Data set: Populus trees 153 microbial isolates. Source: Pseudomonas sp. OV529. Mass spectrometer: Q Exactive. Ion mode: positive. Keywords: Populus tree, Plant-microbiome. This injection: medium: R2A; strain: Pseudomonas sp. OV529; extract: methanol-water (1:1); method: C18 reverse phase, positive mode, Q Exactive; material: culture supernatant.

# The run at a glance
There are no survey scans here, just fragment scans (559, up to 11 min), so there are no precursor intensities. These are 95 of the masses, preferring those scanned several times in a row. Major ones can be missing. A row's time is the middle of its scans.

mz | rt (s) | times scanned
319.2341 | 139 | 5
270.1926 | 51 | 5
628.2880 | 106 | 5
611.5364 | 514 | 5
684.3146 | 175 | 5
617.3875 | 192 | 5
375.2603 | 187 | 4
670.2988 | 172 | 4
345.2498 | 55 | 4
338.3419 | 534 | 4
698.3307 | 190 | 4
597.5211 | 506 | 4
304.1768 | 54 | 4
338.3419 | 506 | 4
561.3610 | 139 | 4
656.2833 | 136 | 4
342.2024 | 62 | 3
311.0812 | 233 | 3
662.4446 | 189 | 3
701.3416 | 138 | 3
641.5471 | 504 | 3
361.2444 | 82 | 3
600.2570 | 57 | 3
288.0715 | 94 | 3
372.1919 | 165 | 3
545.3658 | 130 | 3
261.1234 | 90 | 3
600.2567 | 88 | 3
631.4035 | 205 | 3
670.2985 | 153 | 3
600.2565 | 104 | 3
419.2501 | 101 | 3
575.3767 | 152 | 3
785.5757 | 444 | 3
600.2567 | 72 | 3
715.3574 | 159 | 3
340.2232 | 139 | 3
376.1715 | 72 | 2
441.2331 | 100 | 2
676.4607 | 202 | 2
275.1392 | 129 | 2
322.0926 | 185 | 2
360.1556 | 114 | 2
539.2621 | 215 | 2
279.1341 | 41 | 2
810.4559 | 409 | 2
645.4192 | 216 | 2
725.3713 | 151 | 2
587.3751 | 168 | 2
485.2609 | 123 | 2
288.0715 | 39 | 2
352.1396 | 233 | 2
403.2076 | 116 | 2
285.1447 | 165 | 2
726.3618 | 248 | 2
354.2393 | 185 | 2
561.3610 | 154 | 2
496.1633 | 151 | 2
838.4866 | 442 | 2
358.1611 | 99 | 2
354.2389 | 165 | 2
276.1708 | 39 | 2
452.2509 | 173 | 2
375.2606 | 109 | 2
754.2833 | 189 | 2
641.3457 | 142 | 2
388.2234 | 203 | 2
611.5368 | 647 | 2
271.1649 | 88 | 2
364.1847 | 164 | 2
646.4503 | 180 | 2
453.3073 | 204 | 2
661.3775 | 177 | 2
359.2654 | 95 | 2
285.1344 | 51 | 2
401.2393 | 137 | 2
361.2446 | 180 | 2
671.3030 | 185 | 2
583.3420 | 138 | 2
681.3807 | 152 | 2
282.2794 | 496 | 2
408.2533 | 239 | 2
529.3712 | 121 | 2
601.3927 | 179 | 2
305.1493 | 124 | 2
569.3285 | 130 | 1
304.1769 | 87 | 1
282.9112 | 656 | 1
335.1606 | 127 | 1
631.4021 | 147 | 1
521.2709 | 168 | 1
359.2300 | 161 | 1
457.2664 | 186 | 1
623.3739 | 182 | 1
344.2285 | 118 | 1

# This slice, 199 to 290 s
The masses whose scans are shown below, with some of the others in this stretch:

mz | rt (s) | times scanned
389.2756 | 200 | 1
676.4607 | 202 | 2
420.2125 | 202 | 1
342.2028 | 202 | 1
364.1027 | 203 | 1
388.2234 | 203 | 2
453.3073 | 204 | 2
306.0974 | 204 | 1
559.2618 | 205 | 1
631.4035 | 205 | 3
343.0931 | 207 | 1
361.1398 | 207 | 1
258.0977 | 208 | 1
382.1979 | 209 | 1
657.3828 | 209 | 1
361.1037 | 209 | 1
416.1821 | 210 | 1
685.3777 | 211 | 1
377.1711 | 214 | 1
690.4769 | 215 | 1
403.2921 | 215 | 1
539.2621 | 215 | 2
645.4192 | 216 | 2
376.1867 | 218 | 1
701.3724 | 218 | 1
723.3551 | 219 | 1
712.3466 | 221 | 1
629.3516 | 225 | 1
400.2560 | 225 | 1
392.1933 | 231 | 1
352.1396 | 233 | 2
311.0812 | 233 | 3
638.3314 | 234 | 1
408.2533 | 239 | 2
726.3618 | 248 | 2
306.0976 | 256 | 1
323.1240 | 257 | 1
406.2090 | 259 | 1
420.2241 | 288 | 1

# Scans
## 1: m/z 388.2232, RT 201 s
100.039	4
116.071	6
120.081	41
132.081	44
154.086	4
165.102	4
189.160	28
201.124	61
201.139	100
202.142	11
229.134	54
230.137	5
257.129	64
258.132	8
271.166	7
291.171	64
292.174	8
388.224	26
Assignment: Ion C21H30N3O4+, likely [M+H]+ of C21H29N3O4; structure open.

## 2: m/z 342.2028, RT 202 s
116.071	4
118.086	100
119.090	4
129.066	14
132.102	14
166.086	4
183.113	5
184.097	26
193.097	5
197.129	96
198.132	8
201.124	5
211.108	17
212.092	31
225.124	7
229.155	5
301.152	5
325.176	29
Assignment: Ion C16H28N3O5+, likely [M+H]+ of C16H27N3O5; structure open.

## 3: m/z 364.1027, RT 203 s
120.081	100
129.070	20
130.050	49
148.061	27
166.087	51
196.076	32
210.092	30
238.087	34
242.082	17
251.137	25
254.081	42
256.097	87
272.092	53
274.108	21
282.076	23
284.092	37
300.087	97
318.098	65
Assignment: Ion C17H18NO8+, likely [M+H]+ of C17H17NO8; structure open.

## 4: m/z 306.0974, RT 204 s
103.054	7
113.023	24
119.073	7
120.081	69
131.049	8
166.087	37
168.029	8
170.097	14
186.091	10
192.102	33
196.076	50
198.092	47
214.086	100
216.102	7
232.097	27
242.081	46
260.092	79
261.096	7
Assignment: Ion C15H16NO6+, likely [M+H]+ of C15H15NO6; structure open. Class: Carboxylic acids and derivatives.

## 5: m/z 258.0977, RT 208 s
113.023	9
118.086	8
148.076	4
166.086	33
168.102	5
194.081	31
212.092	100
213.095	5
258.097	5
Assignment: Ion C11H16NO6+, likely [M+H]+ of C11H15NO6; structure open. Class: Carboxylic acids and derivatives.

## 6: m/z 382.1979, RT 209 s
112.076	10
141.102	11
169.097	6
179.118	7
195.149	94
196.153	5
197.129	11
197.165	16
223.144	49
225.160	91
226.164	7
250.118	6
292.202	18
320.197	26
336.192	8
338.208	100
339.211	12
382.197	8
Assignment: Ion formula probably C18H28N3O6+. Another ion of the same compound would help confirm this.

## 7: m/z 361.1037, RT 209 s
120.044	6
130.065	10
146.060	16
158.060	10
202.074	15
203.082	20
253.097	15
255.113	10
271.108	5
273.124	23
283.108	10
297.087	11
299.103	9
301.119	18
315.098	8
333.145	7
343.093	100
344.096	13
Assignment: Composition C17H17N2O7+; not identified further.

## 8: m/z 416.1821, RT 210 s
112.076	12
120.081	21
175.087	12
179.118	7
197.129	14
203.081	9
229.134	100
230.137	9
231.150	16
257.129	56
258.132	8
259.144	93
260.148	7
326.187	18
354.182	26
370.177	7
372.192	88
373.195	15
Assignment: Ion C21H26N3O6+, likely [M+H]+ of C21H25N3O6; structure open.

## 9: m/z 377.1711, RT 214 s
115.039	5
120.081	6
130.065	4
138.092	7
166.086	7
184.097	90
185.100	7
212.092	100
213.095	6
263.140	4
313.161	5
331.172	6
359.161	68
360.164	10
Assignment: Ion C19H25N2O6+, likely [M+H]+ of C19H24N2O6; structure open. Class: Carboxylic acids and derivatives.
Chance of each structure for C19H24N2O6 [M+H]+: O=C(O)CCCC(=O)N1CCCC1C(=O)NC(Cc1ccccc1)C(=O)O (in silico) 0.16 | something else 0.84

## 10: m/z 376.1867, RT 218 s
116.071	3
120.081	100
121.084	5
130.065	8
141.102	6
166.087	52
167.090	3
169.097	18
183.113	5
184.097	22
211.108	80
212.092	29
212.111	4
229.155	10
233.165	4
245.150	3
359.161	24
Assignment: Composition C19H26N3O5+; not identified further.

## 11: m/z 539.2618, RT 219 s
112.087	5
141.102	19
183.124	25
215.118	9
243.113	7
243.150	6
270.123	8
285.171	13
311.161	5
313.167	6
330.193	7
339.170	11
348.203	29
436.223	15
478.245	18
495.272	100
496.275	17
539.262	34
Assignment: Ion C27H35N6O6+, likely [M+H]+ of C27H34N6O6; structure open. Class: Carboxylic acids and derivatives.

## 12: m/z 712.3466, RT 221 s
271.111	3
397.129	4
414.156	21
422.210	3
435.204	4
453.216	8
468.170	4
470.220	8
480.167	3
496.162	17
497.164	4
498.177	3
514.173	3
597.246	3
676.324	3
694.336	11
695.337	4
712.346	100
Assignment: Level 4: C35H46FN7O8 | [M+H]+.

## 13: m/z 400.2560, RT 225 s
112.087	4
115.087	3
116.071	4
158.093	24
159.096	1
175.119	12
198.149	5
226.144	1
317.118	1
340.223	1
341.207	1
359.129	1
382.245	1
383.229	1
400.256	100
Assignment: Ion C18H34N5O5+, likely [M+H]+ of C18H33N5O5; structure open. Class: Carboxylic acids and derivatives.

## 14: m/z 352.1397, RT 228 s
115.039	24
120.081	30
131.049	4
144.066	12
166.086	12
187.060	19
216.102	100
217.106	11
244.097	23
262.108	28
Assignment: Ion C17H22NO7+, likely [M+H]+ of C17H21NO7; structure open.

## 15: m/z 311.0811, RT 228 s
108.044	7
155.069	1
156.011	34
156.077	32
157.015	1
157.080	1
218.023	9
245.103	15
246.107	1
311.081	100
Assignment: [M+H]+, C12H14N4O4S, COc1cc(NS(=O)(=O)c2ccc(N)cc2)nc(OC)n1, Sulfadimethoxine [level 2]

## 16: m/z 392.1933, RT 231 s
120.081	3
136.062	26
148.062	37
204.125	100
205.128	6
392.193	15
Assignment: Ion C18H26N5O5+, likely [M+H]+ of C18H25N5O5; structure open.

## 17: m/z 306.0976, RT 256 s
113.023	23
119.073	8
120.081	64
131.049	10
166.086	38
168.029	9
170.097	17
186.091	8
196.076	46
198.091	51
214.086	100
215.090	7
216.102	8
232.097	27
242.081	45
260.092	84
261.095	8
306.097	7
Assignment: Composition C15H16NO6+; not identified further.

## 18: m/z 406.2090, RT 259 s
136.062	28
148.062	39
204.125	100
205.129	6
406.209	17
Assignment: Ranked ion formulas (unconfirmed): C19H28N5O5+, score 0.23. Fragments with one fitting formula: 148.062 C6H6N5+, 136.062 C5H6N5+. Possible markers: 136.062 (protonated adenine).

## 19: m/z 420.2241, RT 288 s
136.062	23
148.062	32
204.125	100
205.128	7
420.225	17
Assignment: Ranked ion formulas (unconfirmed): C20H30N5O5+, score 0.23. Fragments with one fitting formula: 148.062 C6H6N5+, 136.062 C5H6N5+. Possible markers: 136.062 (protonated adenine).

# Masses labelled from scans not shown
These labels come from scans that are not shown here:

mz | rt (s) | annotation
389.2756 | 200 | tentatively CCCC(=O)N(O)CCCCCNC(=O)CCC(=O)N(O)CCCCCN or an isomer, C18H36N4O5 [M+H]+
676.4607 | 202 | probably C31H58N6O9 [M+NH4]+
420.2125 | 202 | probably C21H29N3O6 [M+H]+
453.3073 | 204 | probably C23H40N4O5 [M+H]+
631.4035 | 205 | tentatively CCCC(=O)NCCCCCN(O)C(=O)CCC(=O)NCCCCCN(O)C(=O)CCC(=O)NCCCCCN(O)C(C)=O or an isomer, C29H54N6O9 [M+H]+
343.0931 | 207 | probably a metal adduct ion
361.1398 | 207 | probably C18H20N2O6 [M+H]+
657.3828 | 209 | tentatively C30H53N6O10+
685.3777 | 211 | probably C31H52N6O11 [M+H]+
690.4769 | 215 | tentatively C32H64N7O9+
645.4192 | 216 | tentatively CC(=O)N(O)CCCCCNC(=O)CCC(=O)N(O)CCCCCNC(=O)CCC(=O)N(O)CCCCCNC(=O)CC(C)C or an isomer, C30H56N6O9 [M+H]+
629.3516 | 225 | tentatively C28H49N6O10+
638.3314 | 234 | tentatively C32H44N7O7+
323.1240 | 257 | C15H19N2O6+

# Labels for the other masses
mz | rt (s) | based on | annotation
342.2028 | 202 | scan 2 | probably C16H27N3O5 [M+H]+
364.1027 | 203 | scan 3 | probably C17H17NO8 [M+H]+
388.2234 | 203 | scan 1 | probably C21H29N3O4 [M+H]+
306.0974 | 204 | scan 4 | probably C15H15NO6 [M+H]+
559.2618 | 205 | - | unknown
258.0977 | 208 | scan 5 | probably C11H15NO6 [M+H]+
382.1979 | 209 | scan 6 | tentatively C18H28N3O6+
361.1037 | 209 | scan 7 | C17H17N2O7+
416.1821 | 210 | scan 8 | probably C21H25N3O6 [M+H]+
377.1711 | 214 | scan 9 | probably C19H24N2O6 [M+H]+
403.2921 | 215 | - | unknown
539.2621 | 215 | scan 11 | probably C27H34N6O6 [M+H]+
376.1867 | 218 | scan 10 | C19H26N3O5+
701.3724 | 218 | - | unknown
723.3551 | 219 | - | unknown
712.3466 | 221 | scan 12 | probably C35H46FN7O8 [M+H]+
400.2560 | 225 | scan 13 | probably C18H33N5O5 [M+H]+
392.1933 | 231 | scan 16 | probably C18H25N5O5 [M+H]+
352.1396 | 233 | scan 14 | probably C17H21NO7 [M+H]+
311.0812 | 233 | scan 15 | putatively Sulfadimethoxine, C12H14N4O4S [M+H]+, often an added standard
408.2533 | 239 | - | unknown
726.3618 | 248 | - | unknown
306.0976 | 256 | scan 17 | C15H16NO6+
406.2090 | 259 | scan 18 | unknown
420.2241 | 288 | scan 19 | unknown